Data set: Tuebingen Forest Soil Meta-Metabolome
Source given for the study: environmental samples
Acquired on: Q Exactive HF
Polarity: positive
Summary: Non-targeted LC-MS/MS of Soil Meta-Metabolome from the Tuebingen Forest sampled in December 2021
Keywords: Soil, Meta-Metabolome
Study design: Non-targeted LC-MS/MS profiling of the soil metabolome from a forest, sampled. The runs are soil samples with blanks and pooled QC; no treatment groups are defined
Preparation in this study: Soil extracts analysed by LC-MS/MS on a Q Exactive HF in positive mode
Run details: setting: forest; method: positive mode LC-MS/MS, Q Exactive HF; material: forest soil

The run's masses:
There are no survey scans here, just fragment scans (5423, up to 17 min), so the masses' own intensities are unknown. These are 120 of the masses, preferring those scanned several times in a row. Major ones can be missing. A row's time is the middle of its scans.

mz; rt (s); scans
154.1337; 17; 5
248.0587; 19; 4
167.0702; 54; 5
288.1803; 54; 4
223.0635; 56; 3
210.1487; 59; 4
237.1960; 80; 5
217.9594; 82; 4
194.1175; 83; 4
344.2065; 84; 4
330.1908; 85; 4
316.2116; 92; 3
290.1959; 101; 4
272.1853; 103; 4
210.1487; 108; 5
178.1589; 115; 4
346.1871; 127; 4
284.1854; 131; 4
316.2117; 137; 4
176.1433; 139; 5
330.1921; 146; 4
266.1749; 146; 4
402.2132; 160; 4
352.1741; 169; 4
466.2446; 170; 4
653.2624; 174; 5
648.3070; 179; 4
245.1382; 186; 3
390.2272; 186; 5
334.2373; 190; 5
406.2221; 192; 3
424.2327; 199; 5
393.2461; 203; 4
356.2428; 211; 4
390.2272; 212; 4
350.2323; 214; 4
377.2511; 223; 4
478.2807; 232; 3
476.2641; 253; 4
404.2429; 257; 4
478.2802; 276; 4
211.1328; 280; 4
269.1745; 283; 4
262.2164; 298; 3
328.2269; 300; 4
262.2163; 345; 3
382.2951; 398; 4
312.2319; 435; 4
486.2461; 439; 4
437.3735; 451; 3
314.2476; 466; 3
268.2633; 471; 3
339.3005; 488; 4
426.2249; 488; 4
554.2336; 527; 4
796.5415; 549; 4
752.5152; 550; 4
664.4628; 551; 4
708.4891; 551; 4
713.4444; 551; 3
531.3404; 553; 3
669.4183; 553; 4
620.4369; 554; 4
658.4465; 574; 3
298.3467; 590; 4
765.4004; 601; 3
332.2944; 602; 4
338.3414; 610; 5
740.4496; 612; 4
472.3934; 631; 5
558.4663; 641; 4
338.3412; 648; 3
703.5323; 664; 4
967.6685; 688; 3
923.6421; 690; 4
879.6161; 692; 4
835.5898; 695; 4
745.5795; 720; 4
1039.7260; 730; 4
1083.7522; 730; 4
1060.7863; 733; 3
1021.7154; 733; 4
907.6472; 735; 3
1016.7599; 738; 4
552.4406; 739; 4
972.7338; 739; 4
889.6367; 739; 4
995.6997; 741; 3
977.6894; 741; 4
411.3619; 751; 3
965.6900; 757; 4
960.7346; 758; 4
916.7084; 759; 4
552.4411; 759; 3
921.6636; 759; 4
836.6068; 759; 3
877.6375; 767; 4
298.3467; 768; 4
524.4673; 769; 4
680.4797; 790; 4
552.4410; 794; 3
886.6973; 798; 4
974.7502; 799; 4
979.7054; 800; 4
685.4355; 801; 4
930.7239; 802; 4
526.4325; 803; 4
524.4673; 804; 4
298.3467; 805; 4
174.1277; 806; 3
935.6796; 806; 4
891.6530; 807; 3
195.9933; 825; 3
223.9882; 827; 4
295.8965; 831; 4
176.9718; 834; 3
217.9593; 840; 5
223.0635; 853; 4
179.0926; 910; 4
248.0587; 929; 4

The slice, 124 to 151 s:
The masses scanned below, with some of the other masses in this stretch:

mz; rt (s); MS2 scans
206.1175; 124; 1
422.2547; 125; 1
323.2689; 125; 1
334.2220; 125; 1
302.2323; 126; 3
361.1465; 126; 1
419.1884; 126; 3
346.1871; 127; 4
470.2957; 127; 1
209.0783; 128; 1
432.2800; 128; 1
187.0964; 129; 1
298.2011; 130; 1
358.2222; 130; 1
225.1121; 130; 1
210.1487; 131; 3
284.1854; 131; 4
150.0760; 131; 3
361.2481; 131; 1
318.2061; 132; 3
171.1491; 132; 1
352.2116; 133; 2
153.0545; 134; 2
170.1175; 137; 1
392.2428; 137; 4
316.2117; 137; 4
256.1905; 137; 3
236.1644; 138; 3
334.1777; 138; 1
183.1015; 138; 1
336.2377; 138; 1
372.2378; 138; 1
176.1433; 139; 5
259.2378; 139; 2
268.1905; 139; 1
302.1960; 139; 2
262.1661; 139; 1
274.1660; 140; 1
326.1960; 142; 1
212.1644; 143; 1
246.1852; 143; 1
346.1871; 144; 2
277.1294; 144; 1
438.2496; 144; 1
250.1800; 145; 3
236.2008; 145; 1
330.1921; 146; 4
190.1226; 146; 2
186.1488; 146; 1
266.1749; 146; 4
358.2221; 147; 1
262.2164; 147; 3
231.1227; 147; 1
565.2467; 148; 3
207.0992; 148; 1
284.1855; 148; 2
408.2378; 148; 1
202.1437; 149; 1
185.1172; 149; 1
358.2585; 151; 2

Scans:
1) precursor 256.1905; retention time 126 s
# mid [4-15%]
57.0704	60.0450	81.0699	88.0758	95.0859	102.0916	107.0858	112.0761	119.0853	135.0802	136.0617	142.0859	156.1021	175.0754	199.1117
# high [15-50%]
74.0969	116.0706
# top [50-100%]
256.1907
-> Ion formula C14H26NO3+; adduct and structure open.
Peak assignments: 57.0704: C4H9+; 81.0699: C6H9+; 95.0859: C7H11+; 107.0858: C8H11+; 119.0853: C9H11+; 135.0802: C9H11O+; 156.1021: C8H14NO2+; 256.1907: C14H26NO3+ precursor

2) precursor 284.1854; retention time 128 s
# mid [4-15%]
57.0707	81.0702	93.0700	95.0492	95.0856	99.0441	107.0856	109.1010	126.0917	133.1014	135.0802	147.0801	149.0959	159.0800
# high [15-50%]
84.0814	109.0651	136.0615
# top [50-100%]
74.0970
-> Ion formula C15H26NO4+; adduct and structure open.
Peak assignments: 57.0707: C4H9+; 81.0702: C6H9+; 93.0700: C7H9+; 95.0492: C6H7O+; 95.0856: C7H11+; 99.0441: C5H7O2+; 107.0856: C8H11+; 109.0651: C7H9O+; 109.1010: C8H13+; 135.0802: C9H11O+; 147.0801: C10H11O+; 149.0959: C10H13O+

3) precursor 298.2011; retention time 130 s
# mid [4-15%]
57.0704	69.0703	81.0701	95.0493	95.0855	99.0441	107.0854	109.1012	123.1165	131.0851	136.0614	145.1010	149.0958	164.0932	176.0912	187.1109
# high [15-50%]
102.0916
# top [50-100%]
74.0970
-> Ion formula C16H28NO4+; adduct and structure open.
Peak assignments: 57.0704: C4H9+; 69.0703: C5H9+; 81.0701: C6H9+; 95.0493: C6H7O+; 95.0855: C7H11+; 99.0441: C5H7O2+; 107.0854: C8H11+; 109.1012: C8H13+; 149.0958: C10H13O+; 176.0912: C7H14NO4+

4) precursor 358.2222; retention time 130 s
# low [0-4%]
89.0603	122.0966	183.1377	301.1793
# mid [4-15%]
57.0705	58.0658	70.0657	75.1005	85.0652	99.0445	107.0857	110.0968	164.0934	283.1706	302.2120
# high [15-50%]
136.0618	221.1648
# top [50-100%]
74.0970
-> Ion formula probably C18H32NO6+.
Peak assignments: 57.0705: C4H9+; 85.0652: C5H9O+; 99.0445: C5H7O2+; 107.0857: C8H11+

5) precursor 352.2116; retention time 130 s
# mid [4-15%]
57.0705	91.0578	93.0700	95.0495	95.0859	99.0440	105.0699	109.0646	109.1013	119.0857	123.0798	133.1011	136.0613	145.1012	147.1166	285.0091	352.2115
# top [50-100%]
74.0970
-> Ion formula probably C19H30NO5+.
Peak assignments: 57.0705: C4H9+; 74.0970: C4H12N+; 93.0700: C7H9+; 95.0495: C6H7O+; 95.0859: C7H11+; 99.0440: C5H7O2+; 105.0699: C8H9+; 109.0646: C7H9O+; 109.1013: C8H13+; 119.0857: C9H11+; 123.0798: C8H11O+; 352.2115: C19H30NO5+ precursor

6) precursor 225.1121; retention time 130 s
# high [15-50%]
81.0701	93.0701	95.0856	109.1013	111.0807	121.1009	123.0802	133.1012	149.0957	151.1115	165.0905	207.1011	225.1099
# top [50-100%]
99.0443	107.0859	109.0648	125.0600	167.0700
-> Precursor loses H2O to 207.1011, C2H4O2 to 165.0905, C2H2O3 to 151.1115, C5H8O4 to 93.0701. By mass alone: 151.1115 C10H15O+, 125.0600 C7H9O2+, 123.0802 C8H11O+, 111.0807 C7H11O+, 109.1013 C8H13+, 109.0648 C7H9O+, 107.0859 C8H11+, 99.0443 C5H7O2+, 95.0856 C7H11+, 93.0701 C7H9+, 81.0701 C6H9+.

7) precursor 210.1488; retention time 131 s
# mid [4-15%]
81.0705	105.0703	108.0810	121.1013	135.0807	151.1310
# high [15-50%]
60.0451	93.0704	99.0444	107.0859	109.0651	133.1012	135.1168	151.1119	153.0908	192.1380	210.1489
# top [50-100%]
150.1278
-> Ion formula C12H20NO2+; adduct and structure open.
Peak assignments: 60.0451: C2H6NO+; 81.0705: C6H9+; 93.0704: C7H9+; 99.0444: C5H7O2+; 105.0703: C8H9+; 107.0859: C8H11+; 108.0810: C7H10N+; 109.0651: C7H9O+; 135.0807: C9H11O+ (C3H9NO lost); 150.1278: C10H16N+ (C2H4O2 lost); 151.1119: C10H15O+ (C2H5NO lost); 153.0908: C9H13O2+ (C3H7N lost); 192.1380: C12H18NO+ (H2O lost); 210.1489: C12H20NO2+ precursor

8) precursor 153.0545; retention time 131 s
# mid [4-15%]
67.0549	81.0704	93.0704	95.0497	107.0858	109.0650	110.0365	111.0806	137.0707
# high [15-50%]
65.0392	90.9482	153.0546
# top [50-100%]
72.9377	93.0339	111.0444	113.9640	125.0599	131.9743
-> Ion formula C8H9O3+; adduct and structure open.

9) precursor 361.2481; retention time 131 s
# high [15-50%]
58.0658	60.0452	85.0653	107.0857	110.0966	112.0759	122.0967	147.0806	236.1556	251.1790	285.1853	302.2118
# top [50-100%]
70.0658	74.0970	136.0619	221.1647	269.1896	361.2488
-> By mass alone: 122.0967 C8H12N+, 112.0759 C6H10NO+, 110.0966 C7H12N+, 107.0857 C8H11+, 85.0653 C5H9O+.

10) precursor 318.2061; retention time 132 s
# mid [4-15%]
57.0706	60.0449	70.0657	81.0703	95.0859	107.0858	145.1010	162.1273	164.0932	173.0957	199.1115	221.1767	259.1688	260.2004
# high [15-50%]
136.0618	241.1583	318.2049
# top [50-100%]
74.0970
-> Ion formula C19H28NO3+; adduct and structure open.
Peak assignments: 57.0706: C4H9+; 81.0703: C6H9+; 95.0859: C7H11+; 107.0858: C8H11+; 162.1273: C11H16N+; 173.0957: C12H13O+; 199.1115: C14H15O+; 241.1583: C17H21O+ (C2H7NO2 lost); 259.1688: C17H23O2+ (C2H5NO lost); 260.2004: C17H26NO+ (C2H2O2 lost); 318.2049: C19H28NO3+ precursor

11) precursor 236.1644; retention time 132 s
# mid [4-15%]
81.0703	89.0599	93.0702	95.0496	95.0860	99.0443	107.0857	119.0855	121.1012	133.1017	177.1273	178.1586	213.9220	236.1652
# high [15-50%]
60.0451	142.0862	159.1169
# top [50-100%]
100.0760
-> Ion formula C14H22NO2+; adduct and structure open.
Peak assignments: 60.0451: C2H6NO+; 81.0703: C6H9+; 93.0702: C7H9+; 95.0496: C6H7O+; 95.0860: C7H11+; 99.0443: C5H7O2+; 100.0760: C5H10NO+; 107.0857: C8H11+; 119.0855: C9H11+; 142.0862: C7H12NO2+ (C7H10 lost); 177.1273: C12H17O+ (C2H5NO lost); 178.1586: C12H20N+ (C2H2O2 lost); 236.1652: C14H22NO2+ precursor

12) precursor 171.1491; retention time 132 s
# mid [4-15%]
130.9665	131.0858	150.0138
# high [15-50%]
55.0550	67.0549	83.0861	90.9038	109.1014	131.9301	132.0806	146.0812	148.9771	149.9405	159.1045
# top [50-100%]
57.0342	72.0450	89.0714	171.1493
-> Ion C9H19N2O+, likely [M+H]+ of C9H18N2O; structure open.
Peak assignments: 55.0550: C4H7+; 57.0342: C3H5O+; 67.0549: C5H7+; 72.0450: C3H6NO+ (C6H13N lost); 83.0861: C6H11+ (C3H8N2O lost); 89.0714: C3H9N2O+ (C6H10 lost); 109.1014: C8H13+ (CH6N2O lost); 171.1493: C9H19N2O+ precursor

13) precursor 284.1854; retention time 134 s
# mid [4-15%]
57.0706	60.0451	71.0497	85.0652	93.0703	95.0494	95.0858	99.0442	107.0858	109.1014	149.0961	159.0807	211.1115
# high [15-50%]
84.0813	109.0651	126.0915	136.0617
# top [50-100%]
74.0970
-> Ion formula C15H26NO4+; adduct and structure open.
Peak assignments: 57.0706: C4H9+; 71.0497: C4H7O+; 85.0652: C5H9O+; 93.0703: C7H9+; 95.0494: C6H7O+; 95.0858: C7H11+; 99.0442: C5H7O2+; 107.0858: C8H11+; 109.0651: C7H9O+; 109.1014: C8H13+; 149.0961: C10H13O+

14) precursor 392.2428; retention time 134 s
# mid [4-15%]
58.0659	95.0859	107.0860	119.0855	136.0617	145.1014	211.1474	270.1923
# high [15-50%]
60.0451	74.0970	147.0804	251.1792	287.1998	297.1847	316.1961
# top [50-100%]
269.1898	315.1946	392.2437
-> Ion formula C22H34NO5+; adduct and structure open. Likely class: Prenol lipids.
Peak assignments: 95.0859: C7H11+; 107.0860: C8H11+; 119.0855: C9H11+; 147.0804: C10H11O+; 251.1792: C19H23+; 269.1898: C19H25O+; 297.1847: C20H25O2+; 392.2437: C22H34NO5+ precursor

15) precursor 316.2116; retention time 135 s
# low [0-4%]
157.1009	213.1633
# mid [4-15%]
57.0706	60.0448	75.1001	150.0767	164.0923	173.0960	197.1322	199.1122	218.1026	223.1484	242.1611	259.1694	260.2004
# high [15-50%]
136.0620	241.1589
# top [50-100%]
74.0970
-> Ion formula probably C16H30NO5+.
Peak assignments: 57.0706: C4H9+; 150.0767: C5H12NO4+; 164.0923: C6H14NO4+; 173.0960: C12H13O+; 197.1322: C15H17+; 199.1122: C14H15O+; 218.1026: C9H16NO5+ (C7H14 lost)

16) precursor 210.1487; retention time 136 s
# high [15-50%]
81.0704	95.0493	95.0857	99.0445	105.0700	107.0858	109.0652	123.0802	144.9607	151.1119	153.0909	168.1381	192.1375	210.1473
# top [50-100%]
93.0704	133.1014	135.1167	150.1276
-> Ion formula C12H20NO2+; adduct and structure open.
Peak assignments: 81.0704: C6H9+; 93.0704: C7H9+; 95.0493: C6H7O+; 95.0857: C7H11+; 99.0445: C5H7O2+; 105.0700: C8H9+; 107.0858: C8H11+; 109.0652: C7H9O+; 123.0802: C8H11O+ (C4H9NO lost); 150.1276: C10H16N+ (C2H4O2 lost); 151.1119: C10H15O+ (C2H5NO lost); 153.0909: C9H13O2+ (C3H7N lost); 168.1381: C10H18NO+ (C2H2O lost); 210.1473: C12H20NO2+ precursor

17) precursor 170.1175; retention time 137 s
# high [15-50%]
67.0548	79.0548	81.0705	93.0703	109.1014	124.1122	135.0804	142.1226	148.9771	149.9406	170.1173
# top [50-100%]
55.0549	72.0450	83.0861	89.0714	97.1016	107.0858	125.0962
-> Ion formula C9H16NO2+; adduct and structure open.
Peak assignments: 55.0549: C4H7+; 67.0548: C5H7+; 72.0450: C3H6NO+ (C6H10O lost); 79.0548: C6H7+ (C3H9NO2 lost); 81.0705: C6H9+ (C3H7NO2 lost); 83.0861: C6H11+ (C3H5NO2 lost); 93.0703: C7H9+ (C2H7NO2 lost); 97.1016: C7H13+ (C2H3NO2 lost); 107.0858: C8H11+ (CH5NO2 lost); 109.1014: C8H13+ (CH3NO2 lost); 124.1122: C8H14N+ (CH2O2 lost); 125.0962: C8H13O+ (CH3NO lost); 135.0804: C9H11O+ (H2O + NH3 lost); 142.1226: C8H16NO+ (CO lost); 170.1173: C9H16NO2+ precursor

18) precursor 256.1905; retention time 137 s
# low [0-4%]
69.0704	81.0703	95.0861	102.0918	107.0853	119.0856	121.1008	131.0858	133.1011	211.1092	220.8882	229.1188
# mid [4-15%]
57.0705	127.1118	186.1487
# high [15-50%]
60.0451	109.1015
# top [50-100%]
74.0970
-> Ion formula C14H26NO3+; adduct and structure open.
Peak assignments: 57.0705: C4H9+; 60.0451: C2H6NO+; 74.0970: C4H12N+; 109.1015: C8H13+; 127.1118: C8H15O+; 186.1487: C10H20NO2+ (C4H6O lost)

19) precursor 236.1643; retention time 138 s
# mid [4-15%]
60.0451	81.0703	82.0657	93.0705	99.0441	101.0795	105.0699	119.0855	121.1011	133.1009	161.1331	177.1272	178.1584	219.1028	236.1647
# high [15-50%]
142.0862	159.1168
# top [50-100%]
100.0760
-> Ion formula C14H22NO2+; adduct and structure open.
Peak assignments: 60.0451: C2H6NO+; 81.0703: C6H9+; 82.0657: C5H8N+; 93.0705: C7H9+; 99.0441: C5H7O2+; 100.0760: C5H10NO+; 105.0699: C8H9+; 119.0855: C9H11+; 142.0862: C7H12NO2+ (C7H10 lost); 161.1331: C12H17+ (C2H5NO2 lost); 177.1272: C12H17O+ (C2H5NO lost); 178.1584: C12H20N+ (C2H2O2 lost); 236.1647: C14H22NO2+ precursor

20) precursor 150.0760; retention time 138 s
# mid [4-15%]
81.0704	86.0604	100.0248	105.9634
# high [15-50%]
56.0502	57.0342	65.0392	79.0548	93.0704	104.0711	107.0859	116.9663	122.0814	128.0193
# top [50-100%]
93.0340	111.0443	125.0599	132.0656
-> Ion C5H12NO4+, likely [M+H]+ of C5H11NO4; structure open. Some main peaks are unassigned, so the spectrum may be mixed.

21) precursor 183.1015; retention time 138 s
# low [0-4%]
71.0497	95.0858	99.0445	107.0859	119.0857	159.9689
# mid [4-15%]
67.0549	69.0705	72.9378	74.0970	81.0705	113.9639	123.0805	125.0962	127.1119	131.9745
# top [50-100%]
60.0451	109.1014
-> Ion C10H15O3+, likely [M+H]+ of C10H14O3; structure open.
Peak assignments: 67.0549: C5H7+; 69.0705: C5H9+; 81.0705: C6H9+; 109.1014: C8H13+ (C2H2O3 lost); 123.0805: C8H11O+ (C2H4O2 lost); 125.0962: C8H13O+ (C2H2O2 lost); 127.1119: C8H15O+ (C2O2 lost)
Candidates for C10H14O3 [M+H]+, with the chance of each: 2,6-dimethyl-4,10-dioxatricyclo[5.2.1.02,6]decan-3-one, CC12COC(=O)C1(C)C1CCC2O1, p=0.09; Camphoric anhydride, CC12CCC(C(=O)OC1=O)C2(C)C, p=0.09; 4,5-dimethyl-3a,4,5,6,7,7a-hexahydro-2-benzofuran-1,3-dione, CC1CCC2C(=O)OC(=O)C2C1C, p=0.04; not listed, p=0.78

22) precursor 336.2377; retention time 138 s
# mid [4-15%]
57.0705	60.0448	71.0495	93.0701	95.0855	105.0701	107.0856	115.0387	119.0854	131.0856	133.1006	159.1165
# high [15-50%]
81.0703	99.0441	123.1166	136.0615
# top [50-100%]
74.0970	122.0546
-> Ion formula probably C16H34NO6+. The call may need more than this one scan.
Peak assignments: 57.0705: C4H9+; 71.0495: C4H7O+; 81.0703: C6H9+; 93.0701: C7H9+; 95.0855: C7H11+; 99.0441: C5H7O2+; 105.0701: C8H9+; 107.0856: C8H11+; 115.0387: C5H7O3+; 119.0854: C9H11+

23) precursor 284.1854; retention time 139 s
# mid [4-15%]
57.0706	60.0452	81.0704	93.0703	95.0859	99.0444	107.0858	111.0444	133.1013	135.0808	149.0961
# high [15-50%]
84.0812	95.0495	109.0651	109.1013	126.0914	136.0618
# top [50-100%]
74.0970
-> Ion formula C15H26NO4+; adduct and structure open.
Peak assignments: 57.0706: C4H9+; 81.0704: C6H9+; 93.0703: C7H9+; 95.0495: C6H7O+; 95.0859: C7H11+; 99.0444: C5H7O2+; 107.0858: C8H11+; 109.0651: C7H9O+; 109.1013: C8H13+; 111.0444: C6H7O2+; 135.0808: C9H11O+; 149.0961: C10H13O+

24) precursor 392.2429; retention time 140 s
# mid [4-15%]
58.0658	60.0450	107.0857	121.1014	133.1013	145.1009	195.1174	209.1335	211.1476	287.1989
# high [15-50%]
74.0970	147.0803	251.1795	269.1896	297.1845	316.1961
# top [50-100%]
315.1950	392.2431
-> Ion formula C22H34NO5+; adduct and structure open. Likely class: Prenol lipids.
Peak assignments: 107.0857: C8H11+; 147.0803: C10H11O+; 195.1174: C15H15+; 209.1335: C16H17+; 211.1476: C16H19+; 251.1795: C19H23+; 269.1896: C19H25O+; 297.1845: C20H25O2+; 315.1950: C20H27O3+ (C2H7NO2 lost); 392.2431: C22H34NO5+ precursor

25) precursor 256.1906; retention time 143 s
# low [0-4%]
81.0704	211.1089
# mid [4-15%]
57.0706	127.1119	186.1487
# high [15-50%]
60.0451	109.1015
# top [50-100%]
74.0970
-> Ion formula C14H26NO3+; adduct and structure open.
Peak assignments: 57.0706: C4H9+; 60.0451: C2H6NO+; 74.0970: C4H12N+; 109.1015: C8H13+; 127.1119: C8H15O+; 186.1487: C10H20NO2+ (C4H6O lost)

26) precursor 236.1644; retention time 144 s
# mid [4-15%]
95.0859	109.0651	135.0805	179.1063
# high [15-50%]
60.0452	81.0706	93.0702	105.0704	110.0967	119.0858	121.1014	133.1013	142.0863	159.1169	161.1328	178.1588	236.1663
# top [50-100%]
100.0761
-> Ion formula C14H22NO2+; adduct and structure open.
Peak assignments: 60.0452: C2H6NO+; 81.0706: C6H9+; 93.0702: C7H9+; 95.0859: C7H11+; 100.0761: C5H10NO+; 105.0704: C8H9+; 109.0651: C7H9O+; 110.0967: C7H12N+; 119.0858: C9H11+; 135.0805: C9H11O+; 142.0863: C7H12NO2+ (C7H10 lost); 161.1328: C12H17+ (C2H5NO2 lost); 178.1588: C12H20N+ (C2H2O2 lost); 179.1063: C11H15O2+ (C3H7N lost); 236.1663: C14H22NO2+ precursor

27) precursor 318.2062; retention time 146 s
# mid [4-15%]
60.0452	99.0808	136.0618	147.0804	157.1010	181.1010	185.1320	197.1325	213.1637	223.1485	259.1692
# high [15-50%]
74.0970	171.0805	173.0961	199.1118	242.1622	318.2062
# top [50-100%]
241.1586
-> Ion formula probably C19H28NO3+.
Peak assignments: 99.0808: C6H11O+; 147.0804: C10H11O+; 171.0805: C12H11O+; 173.0961: C12H13O+; 185.1320: C14H17+; 197.1325: C15H17+; 199.1118: C14H15O+; 213.1637: C16H21+; 223.1485: C17H19+; 241.1586: C17H21O+ (C2H7NO2 lost); 259.1692: C17H23O2+ (C2H5NO lost); 318.2062: C19H28NO3+ precursor

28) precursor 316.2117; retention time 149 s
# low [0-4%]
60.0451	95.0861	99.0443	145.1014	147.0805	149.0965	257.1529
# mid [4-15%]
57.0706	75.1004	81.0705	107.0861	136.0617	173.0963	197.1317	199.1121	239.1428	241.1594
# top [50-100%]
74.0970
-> Ion formula probably C16H30NO5+.
Peak assignments: 57.0706: C4H9+; 81.0705: C6H9+; 107.0861: C8H11+; 173.0963: C12H13O+; 199.1121: C14H15O+

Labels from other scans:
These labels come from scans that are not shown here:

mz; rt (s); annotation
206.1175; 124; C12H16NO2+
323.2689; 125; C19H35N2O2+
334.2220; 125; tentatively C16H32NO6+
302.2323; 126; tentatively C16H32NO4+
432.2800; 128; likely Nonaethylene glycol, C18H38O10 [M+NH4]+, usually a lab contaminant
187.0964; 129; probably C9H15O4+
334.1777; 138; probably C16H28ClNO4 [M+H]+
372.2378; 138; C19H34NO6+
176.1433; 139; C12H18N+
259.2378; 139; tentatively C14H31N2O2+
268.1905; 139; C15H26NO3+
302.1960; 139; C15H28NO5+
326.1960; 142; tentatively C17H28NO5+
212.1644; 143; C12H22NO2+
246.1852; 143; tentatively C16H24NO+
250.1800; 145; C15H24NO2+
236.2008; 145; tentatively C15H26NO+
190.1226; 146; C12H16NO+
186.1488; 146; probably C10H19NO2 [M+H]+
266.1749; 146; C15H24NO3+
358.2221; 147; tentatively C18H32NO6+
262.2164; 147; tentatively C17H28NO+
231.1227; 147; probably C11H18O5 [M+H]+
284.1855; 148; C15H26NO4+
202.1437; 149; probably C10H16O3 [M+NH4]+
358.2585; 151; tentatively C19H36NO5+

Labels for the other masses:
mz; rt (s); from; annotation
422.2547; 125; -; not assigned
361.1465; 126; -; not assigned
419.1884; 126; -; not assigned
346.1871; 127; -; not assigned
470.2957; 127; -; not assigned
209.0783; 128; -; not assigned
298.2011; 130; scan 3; C16H28NO4+
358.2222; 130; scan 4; tentatively C18H32NO6+
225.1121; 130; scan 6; not assigned
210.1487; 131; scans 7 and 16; C12H20NO2+
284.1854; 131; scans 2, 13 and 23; C15H26NO4+
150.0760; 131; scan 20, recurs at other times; probably C5H11NO4 [M+H]+ (the spectrum may be mixed) (perhaps background, or a peak's tail)
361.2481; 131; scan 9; not assigned
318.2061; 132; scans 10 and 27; C19H28NO3+
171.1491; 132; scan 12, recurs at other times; probably C9H18N2O [M+H]+ (perhaps background, or a peak's tail)
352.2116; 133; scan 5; tentatively C19H30NO5+
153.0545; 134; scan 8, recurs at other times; probably C8H9O3+ (perhaps background, or a peak's tail)
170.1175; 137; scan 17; C9H16NO2+
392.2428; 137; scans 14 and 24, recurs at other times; C22H34NO5+ (perhaps background, or a peak's tail)
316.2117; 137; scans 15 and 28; tentatively C16H30NO5+
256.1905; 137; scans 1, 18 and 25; C14H26NO3+
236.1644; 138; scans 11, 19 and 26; C14H22NO2+
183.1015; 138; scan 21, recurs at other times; probably C10H14O3 [M+H]+ (perhaps background, or a peak's tail)
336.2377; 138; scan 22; tentatively C16H34NO6+
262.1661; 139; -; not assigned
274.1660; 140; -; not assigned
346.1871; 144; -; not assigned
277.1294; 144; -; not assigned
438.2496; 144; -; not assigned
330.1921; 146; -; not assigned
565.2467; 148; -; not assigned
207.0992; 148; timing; probably [M+Na]+ of the molecule that gives 202.1437 (C10H16O3)
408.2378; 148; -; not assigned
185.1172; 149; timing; probably [M+H]+ of the molecule that gives 202.1437 (C10H16O3)

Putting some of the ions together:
- At 149 s, 3 masses probably come from one molecule, C10H16O3: 202.1437 [M+NH4]+, 185.1172 [M+H]+ and 207.0992 [M+Na]+.